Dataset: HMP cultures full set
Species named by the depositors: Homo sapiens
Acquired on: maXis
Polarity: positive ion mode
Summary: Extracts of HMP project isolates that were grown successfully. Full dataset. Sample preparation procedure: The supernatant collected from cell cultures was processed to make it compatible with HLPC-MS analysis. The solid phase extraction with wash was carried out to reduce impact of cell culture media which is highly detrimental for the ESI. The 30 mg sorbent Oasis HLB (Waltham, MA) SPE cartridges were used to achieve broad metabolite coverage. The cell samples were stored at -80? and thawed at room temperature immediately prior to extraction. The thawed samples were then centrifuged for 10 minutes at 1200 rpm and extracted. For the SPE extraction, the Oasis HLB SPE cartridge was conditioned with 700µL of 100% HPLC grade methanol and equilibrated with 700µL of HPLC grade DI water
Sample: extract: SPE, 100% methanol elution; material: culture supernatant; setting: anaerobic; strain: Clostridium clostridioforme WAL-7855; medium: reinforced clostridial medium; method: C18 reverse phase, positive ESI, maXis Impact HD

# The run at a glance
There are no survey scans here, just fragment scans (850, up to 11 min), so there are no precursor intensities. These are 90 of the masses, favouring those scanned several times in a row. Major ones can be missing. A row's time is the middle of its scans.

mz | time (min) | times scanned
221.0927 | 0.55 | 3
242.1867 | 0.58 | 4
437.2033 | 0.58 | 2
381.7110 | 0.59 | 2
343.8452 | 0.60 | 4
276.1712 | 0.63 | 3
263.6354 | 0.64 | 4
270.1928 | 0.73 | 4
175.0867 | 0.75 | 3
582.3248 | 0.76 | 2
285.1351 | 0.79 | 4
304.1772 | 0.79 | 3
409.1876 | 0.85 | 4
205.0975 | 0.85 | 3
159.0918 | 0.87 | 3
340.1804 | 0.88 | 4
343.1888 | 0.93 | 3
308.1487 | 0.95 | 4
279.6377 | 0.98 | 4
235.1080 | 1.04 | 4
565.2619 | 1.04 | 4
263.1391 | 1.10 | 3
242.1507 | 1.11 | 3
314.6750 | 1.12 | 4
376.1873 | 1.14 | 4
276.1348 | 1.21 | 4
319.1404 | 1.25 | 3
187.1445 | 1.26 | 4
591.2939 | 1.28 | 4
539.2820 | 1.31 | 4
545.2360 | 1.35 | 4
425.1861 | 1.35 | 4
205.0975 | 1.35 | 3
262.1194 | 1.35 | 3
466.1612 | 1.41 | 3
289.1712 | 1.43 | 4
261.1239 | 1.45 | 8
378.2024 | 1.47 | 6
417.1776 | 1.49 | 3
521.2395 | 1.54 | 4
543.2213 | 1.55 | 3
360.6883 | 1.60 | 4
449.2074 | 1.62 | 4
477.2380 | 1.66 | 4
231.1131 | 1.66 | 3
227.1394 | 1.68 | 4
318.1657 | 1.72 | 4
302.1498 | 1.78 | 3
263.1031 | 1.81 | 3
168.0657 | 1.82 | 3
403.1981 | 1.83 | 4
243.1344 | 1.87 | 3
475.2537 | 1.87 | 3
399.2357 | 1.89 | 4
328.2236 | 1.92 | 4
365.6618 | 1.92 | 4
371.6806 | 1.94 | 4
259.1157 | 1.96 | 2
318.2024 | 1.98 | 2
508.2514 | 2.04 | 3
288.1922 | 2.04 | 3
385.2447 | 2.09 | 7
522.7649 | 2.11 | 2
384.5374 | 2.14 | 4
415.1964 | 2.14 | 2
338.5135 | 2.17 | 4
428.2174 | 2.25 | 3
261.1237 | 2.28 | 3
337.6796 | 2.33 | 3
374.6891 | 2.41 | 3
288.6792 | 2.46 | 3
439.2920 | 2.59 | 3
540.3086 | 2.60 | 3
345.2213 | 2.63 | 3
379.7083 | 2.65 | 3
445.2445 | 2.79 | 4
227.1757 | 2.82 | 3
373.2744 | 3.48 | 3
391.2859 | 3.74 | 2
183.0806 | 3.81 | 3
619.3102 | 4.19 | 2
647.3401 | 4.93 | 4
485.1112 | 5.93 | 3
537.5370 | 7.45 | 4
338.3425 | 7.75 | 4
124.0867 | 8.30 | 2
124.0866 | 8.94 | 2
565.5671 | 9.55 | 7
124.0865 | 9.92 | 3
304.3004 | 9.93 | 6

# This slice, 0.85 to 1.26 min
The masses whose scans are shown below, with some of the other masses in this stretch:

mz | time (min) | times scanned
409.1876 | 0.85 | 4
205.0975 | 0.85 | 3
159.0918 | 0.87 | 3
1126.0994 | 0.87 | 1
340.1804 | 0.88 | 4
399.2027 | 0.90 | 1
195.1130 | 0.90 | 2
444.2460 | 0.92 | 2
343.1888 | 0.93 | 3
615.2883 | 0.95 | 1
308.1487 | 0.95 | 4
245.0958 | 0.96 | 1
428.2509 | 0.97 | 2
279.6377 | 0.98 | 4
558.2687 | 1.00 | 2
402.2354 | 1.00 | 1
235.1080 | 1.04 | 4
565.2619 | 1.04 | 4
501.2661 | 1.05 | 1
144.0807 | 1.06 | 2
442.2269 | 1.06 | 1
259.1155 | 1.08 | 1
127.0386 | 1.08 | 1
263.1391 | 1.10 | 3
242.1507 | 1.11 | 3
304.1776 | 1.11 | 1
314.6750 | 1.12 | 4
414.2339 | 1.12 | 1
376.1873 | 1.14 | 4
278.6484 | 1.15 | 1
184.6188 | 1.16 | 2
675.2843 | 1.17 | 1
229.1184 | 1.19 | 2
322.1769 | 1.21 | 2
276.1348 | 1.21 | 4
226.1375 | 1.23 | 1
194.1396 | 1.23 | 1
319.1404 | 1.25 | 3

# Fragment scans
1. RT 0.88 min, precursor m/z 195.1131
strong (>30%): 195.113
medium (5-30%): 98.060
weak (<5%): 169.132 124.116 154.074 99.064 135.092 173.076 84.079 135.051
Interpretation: Best ion formula, uncertain: C10H15N2O2+. This scan alone may not settle the call.
Peak formulas, by exact mass: 98.060 C5H8NO+ | 135.092 C8H11N2+ | 195.113 C10H15N2O2+ (precursor)

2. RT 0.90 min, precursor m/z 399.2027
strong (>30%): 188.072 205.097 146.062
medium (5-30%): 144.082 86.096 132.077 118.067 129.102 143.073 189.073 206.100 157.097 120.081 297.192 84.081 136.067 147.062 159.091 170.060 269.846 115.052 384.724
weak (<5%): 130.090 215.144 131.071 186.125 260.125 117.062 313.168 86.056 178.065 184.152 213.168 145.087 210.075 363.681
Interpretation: Low-mass fragments fit 159.091 C10H11N2+, 129.102 C6H13N2O+, 86.096 C5H12N+, 84.081 C5H10N+.

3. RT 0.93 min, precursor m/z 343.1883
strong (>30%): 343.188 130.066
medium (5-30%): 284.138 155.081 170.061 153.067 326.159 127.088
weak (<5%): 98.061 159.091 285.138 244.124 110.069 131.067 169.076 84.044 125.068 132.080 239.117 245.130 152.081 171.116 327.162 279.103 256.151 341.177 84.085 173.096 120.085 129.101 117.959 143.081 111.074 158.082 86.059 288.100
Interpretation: Best ion formula, uncertain: C17H23N6O2+.
Candidates for C17H22N6O2 [M+H]+, with the chance of each: NC(N)=NCCCC1NC(=O)C(Cc2c[nH]c3ccccc23)NC1=O (0.18) | something else (0.82)
Peak formulas, by exact mass: 84.044 C4H6NO+ | 86.059 C4H8NO+ | 129.101 C6H13N2O+ | 130.066 C9H8N+ | 132.080 C9H10N+ | 143.081 C6H11N2O2+ | 152.081 C7H10N3O+ | 153.067 C7H9N2O2+ | 155.081 C7H11N2O2+ | 159.091 C10H11N2+ | 169.076 C11H9N2+ | 171.116 C13H15+ | 173.096 C12H13O+ | 239.117 C15H15N2O+ | 284.138 C16H18N3O2+ | 326.159 C17H20N5O2+ | 343.188 C17H23N6O2+ (precursor)

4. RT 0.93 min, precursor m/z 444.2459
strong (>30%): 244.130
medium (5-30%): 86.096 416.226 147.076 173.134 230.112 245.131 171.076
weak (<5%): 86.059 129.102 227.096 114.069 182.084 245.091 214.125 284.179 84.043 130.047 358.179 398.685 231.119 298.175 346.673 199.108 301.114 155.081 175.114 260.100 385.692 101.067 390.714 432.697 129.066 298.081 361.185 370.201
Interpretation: Likely formula C19H33N5O7 ([M+H]+, ion C19H34N5O7+). This scan alone may not settle the call.
Peak formulas, by exact mass: 86.096 C5H12N+ | 129.102 C6H13N2O+ | 147.076 C5H11N2O3+ | 171.076 C7H11N2O3+ | 230.112 C9H16N3O4+ | 416.226 C18H32N4O7+•

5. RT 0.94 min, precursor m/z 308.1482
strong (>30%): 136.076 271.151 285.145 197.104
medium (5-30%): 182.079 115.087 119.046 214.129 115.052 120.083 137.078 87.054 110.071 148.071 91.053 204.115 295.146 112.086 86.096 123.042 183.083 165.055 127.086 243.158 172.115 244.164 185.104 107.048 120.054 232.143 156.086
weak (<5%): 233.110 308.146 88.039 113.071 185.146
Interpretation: Composition C16H22NO5+; not identified further. This scan alone may not settle the call. Much of the strong signal is not assigned to this ion.

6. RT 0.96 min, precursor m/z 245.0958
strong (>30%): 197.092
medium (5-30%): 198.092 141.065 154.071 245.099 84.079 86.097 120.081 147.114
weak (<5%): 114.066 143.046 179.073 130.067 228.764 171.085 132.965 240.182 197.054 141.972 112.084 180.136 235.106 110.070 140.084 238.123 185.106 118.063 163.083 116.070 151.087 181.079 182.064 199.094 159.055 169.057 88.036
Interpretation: Likely formula C10H16N2O3S ([M+H]+, ion C10H17N2O3S+). Likely class: Carboxylic acids and derivatives. This scan alone may not settle the call.
Candidates for C10H16N2O3S [M+H]+, with the chance of each: CSCCC1NC(=O)C2CC(O)CN2C1=O (0.39) | CSCCC1N=C(O)C2CCC(O)N2C1=O (in silico) (0.06) | CSCCC1NC(=O)C2C(O)CCN2C1=O (in silico) (0.03) | something else (0.52)
Peak formulas, by exact mass: 84.079 C5H10N+ | 86.097 C5H12N+ | 130.067 C6H12NS+ | 141.065 C6H9N2O2+ | 143.046 C5H7N2O3+ | 179.073 C7H15O3S+ | 197.092 C9H13N2O3+

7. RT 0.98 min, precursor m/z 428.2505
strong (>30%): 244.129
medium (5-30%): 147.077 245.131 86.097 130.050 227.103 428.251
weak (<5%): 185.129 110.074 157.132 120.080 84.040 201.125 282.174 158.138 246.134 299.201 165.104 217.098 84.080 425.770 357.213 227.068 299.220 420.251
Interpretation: Likely formula C19H33N5O6 ([M+H]+, ion C19H34N5O6+). Likely class: Polypeptides.
Candidates for C19H33N5O6 [M+H]+, with the chance of each: CCC(C)C(NC(=O)C(C)N)C(=O)N1CCCC1C(=O)NC(CCC(N)=O)C(=O)O (in silico) (0.14) | CC(C)CC(NC(=O)C(C)N)C(=O)N1CCCC1C(=O)NC(CCC(N)=O)C(=O)O (in silico) (0.09) | something else (0.77)
Peak formulas, by exact mass: 86.097 C5H12N+ | 130.050 C5H8NO3+ | 147.077 C5H11N2O3+ | 185.129 C9H17N2O2+ | 227.103 C10H15N2O4+ | 244.129 C10H18N3O4+ | 428.251 C19H34N5O6+ (precursor)

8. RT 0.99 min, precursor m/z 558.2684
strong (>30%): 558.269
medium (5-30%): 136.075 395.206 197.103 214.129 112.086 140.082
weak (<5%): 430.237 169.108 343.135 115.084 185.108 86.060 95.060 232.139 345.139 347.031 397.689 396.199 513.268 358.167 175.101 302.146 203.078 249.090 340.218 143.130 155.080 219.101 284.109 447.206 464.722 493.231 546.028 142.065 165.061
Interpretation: Low-mass fragments fit 142.065 C10H8N+, 95.060 C5H7N2+, 86.060 C4H8NO+.

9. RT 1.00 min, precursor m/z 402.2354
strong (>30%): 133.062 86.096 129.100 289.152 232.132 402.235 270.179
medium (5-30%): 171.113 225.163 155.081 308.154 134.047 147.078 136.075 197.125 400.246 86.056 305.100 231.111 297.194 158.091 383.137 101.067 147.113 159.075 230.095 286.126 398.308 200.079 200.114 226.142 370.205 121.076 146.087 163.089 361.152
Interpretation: Likely formula C17H31N5O6 ([M+H]+, ion C17H32N5O6+). This scan alone may not settle the call.
Peak formulas, by exact mass: 86.096 C5H12N+ | 121.076 C7H9N2+ | 133.062 C7H7N3+• | 134.047 C7H6N2O+• | 136.075 C8H10NO+ | 147.078 C8H9N3+• | 147.113 C6H15N2O2+ | 155.081 C7H11N2O2+ | 158.091 C6H12N3O2+ | 159.075 C6H11N2O3+ | 171.113 C8H15N2O2+ | 197.125 C8H15N5O+• | 200.114 C7H14N5O2+ | 232.132 C14H18NO2+ | 270.179 C13H24N3O3+ | 308.154 C10H22N5O6+ | 370.205 C16H28N5O5+ | 402.235 C17H32N5O6+ (precursor)

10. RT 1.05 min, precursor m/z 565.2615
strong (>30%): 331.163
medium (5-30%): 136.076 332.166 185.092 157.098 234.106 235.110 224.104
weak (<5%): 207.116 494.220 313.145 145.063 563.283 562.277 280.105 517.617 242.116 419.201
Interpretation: Likely formula C25H36N6O9 ([M+H]+, ion C25H37N6O9+). Likely class: Polypeptides.
Candidates for C25H36N6O9 [M+H]+, with the chance of each: CC(N)C(=O)NC(Cc1ccc(O)cc1)C(=O)N1CCCC1C(=O)NC(CO)C(=O)NCC(=O)NC(C)C(=O)O (in silico) (0.10) | CC(NC(=O)CNC(=O)C(CO)NC(=O)C1CCCN1C(=O)C(C)NC(=O)C(N)Cc1ccc(O)cc1)C(=O)O (in silico) (0.03) | something else (0.87)
Peak formulas, by exact mass: 136.076 C8H10NO+ | 157.098 C7H13N2O2+ | 185.092 C8H13N2O3+ | 207.116 C16H15+ | 235.110 C17H15O+

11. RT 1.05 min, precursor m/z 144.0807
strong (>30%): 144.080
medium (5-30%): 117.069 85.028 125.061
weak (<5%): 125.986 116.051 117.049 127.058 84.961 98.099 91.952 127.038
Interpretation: Best ion formula, uncertain: C10H10N+.

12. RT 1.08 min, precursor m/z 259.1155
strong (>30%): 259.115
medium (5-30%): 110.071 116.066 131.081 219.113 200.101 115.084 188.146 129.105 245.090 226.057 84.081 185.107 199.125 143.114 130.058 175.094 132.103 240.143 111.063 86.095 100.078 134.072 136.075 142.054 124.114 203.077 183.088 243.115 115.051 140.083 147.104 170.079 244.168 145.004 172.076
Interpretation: Low-mass fragments fit 131.081 C5H11N2O2+, 86.095 C5H12N+, 84.081 C5H10N+. Commonly read as 86.095 (leucine or isoleucine immonium), 84.081 (lysine or pipecolate immonium), though other structures fit.

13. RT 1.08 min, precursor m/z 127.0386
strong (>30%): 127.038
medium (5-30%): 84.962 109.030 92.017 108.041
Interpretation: Best ion formula, uncertain: C6H7O3+.

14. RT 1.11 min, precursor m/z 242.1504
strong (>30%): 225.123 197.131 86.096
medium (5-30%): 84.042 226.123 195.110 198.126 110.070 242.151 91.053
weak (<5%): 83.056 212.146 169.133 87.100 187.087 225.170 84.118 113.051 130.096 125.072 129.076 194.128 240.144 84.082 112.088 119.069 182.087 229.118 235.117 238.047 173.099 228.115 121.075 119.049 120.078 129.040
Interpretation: Likely formula C11H19N3O3 ([M+H]+, ion C11H20N3O3+). This scan alone may not settle the call.
Peak formulas, by exact mass: 86.096 C5H12N+ | 91.053 C7H7+ | 110.070 C5H8N3+ | 225.123 C11H17N2O3+

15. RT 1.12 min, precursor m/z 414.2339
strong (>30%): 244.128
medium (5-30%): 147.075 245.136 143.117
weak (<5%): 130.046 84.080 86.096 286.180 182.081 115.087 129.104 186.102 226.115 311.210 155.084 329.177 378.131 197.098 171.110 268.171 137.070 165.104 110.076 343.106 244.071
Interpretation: Likely formula C18H31N5O6 ([M+H]+, ion C18H32N5O6+). Likely class: Polypeptides.
Candidates for C18H31N5O6 [M+H]+, with the chance of each: CCC(C)C(NC(=O)CN)C(=O)N1CCCC1C(=O)NC(CCC(N)=O)C(=O)O (in silico) (0.11) | CC(C)CC(NC(=O)CN)C(=O)N1CCCC1C(=O)NC(CCC(N)=O)C(=O)O (in silico) (0.05) | something else (0.84)
Peak formulas, by exact mass: 84.080 C5H10N+ | 143.117 C7H15N2O+ | 147.075 C5H11N2O3+ | 244.128 C10H18N3O4+

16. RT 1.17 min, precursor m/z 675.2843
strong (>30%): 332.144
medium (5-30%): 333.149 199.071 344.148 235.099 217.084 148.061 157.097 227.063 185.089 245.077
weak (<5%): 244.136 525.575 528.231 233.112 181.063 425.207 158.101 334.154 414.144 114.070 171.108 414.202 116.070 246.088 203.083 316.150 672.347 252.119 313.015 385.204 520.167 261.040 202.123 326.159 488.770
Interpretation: Likely formula C27H42N6O14 ([M+H]+, ion C27H43N6O14+). Likely class: Polypeptides.
Candidates for C27H42N6O14 [M+H]+, with the chance of each: CC(C)C(NC(=O)C(CC(=O)O)NC(=O)C(N)CCC(=O)O)C(=O)N1CCCC1C(=O)NC(CO)C(=O)NC(CCC(=O)O)C(=O)O (in silico) (0.11) | CC(C)C(NC(=O)C(CCC(=O)O)NC(=O)C(N)CC(=O)O)C(=O)N1CCCC1C(=O)NC(CO)C(=O)NC(CCC(=O)O)C(=O)O (in silico) (0.04) | something else (0.85)
Peak formulas, by exact mass: 157.097 C7H13N2O2+ | 181.063 C13H9O+ | 425.207 C24H29N2O5+

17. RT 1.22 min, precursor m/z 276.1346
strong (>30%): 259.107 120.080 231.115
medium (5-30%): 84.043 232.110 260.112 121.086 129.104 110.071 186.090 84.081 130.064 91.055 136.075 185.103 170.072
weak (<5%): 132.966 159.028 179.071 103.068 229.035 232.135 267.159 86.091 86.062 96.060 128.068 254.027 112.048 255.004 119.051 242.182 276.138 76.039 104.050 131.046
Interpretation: Composition C14H18N3O3+; not identified further. Likely class: Carboxylic acids and derivatives.
Peak formulas, by exact mass: 84.043 C4H6NO+ | 84.081 C5H10N+ | 110.071 C5H8N3+ | 130.064 C9H8N+ | 136.075 C8H10NO+ | 179.071 C10H11O3+ | 186.090 C12H12NO+ | 259.107 C14H15N2O3+

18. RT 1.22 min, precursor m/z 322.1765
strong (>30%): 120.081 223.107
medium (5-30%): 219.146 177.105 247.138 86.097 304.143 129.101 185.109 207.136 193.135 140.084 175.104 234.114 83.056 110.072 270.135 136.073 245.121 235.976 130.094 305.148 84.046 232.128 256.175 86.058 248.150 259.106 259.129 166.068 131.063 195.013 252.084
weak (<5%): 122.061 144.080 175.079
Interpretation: Likely formula C16H23N3O4 ([M+H]+, ion C16H24N3O4+). Likely class: Polypeptides.
Candidates for C16H23N3O4 [M+H]+, with the chance of each: Val-Phe-Gly, CC(C)C(N)C(=O)NC(Cc1ccccc1)C(=O)NCC(=O)O (0.42) | Phe-Val-Gly, CC(C)C(NC(=O)C(N)Cc1ccccc1)C(=O)NCC(=O)O (0.05) | Phe-Gly-Val, CC(C)C(NC(=O)CNC(=O)C(N)Cc1ccccc1)C(=O)O (0.05) | something else (0.48)
Peak formulas, by exact mass: 86.097 C5H12N+ | 110.072 C5H8N3+ | 129.101 C6H13N2O+ | 144.080 C10H10N+ | 207.136 C13H19O2+ | 223.107 C11H15N2O3+ | 232.128 C9H18N3O4+ | 259.106 C14H15N2O3+ | 305.148 C16H21N2O4+

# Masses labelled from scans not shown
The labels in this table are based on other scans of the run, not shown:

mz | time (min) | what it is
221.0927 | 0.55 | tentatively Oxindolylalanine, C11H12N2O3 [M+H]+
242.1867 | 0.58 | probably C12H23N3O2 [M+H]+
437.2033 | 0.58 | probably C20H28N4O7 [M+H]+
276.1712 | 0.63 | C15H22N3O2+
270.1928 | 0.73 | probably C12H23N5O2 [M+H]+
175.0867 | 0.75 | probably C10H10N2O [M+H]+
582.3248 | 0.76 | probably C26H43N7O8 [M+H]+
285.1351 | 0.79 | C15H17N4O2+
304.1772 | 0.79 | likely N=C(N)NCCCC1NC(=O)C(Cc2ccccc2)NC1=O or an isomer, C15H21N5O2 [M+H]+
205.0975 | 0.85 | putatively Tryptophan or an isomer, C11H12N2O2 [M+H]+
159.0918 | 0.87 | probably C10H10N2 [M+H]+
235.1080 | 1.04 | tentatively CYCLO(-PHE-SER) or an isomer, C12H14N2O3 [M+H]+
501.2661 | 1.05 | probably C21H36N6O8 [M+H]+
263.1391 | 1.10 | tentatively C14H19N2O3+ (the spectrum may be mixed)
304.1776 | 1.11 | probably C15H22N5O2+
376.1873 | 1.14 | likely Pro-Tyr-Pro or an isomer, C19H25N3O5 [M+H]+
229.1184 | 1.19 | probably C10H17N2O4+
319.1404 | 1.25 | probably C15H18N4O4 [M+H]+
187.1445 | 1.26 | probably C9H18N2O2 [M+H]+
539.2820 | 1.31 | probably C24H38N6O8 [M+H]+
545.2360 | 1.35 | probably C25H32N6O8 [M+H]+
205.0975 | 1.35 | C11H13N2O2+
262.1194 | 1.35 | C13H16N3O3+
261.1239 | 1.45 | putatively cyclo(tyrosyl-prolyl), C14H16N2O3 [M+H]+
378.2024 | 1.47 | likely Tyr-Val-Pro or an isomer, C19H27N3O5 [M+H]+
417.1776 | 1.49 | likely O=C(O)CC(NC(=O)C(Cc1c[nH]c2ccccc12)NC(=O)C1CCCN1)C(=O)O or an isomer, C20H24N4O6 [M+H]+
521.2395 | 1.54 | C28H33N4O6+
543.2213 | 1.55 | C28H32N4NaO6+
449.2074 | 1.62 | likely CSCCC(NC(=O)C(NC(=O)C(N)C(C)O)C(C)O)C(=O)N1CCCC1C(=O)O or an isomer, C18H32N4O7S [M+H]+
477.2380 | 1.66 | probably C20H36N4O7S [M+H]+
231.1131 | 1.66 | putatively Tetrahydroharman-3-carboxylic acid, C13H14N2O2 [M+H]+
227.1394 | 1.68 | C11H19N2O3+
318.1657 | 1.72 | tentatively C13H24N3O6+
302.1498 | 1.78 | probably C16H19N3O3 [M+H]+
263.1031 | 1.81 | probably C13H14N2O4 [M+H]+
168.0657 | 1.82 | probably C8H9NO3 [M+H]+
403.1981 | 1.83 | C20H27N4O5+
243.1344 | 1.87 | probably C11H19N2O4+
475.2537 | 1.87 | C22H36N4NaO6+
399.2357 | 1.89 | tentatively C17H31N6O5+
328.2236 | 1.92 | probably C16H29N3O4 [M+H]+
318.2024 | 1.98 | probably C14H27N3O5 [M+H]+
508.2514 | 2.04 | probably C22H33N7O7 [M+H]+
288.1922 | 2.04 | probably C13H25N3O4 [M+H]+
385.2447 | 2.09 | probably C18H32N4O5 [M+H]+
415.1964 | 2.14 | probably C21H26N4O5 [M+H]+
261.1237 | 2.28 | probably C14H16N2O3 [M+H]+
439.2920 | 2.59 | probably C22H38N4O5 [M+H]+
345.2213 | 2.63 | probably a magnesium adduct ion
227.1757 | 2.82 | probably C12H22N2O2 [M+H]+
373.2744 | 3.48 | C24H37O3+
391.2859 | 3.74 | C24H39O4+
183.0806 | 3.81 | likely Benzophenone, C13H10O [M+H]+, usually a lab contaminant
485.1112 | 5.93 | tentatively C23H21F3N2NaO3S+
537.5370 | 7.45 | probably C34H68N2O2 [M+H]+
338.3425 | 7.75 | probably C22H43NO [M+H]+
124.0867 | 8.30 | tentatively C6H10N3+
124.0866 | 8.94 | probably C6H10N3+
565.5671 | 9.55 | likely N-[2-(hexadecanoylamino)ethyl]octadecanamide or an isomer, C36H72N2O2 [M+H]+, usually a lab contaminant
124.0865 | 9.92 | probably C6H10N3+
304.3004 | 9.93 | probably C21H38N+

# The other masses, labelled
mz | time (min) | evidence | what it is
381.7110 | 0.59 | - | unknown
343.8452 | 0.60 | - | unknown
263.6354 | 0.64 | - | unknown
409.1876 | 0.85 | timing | probably [2M+H]+ of the molecule that gives 205.0975 (putatively Tryptophan or an isomer)
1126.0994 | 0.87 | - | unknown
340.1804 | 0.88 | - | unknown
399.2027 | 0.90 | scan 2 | unknown
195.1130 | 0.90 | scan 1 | tentatively C10H15N2O2+
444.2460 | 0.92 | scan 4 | probably C19H33N5O7 [M+H]+
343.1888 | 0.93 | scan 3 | tentatively C17H23N6O2+
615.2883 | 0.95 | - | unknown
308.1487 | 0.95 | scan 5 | probably C16H22NO5+ (the spectrum may be mixed)
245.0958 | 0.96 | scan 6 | probably C10H16N2O3S [M+H]+
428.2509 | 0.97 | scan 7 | probably C19H33N5O6 [M+H]+
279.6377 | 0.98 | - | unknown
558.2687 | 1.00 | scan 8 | unknown
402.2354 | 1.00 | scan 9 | probably C17H31N5O6 [M+H]+
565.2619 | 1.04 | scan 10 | probably C25H36N6O9 [M+H]+
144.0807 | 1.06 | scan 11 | tentatively C10H10N+
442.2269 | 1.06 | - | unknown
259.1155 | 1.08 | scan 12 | unknown
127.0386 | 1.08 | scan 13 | tentatively C6H7O3+
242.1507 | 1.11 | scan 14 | probably C11H19N3O3 [M+H]+
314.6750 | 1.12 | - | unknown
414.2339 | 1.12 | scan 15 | probably C18H31N5O6 [M+H]+
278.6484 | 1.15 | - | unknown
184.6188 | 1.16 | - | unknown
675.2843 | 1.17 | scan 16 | probably C27H42N6O14 [M+H]+
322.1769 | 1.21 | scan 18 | probably C16H23N3O4 [M+H]+
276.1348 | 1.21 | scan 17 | C14H18N3O3+
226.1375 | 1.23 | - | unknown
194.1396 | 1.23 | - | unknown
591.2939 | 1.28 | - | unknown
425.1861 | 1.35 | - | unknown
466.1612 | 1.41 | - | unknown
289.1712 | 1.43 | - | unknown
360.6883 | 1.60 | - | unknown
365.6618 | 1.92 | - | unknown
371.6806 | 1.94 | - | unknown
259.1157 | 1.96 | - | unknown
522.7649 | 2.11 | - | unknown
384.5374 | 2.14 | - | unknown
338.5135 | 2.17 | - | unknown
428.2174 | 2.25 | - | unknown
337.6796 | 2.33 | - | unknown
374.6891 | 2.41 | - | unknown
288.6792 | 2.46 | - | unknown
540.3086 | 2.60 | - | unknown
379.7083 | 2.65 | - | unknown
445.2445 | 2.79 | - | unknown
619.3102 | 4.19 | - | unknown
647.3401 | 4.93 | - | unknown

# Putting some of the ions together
- At 0.85 min, 2 masses probably come from one molecule, putatively Tryptophan or an isomer (C11H12N2O2): 205.0975 [M+H]+ and 409.1876 [2M+H]+.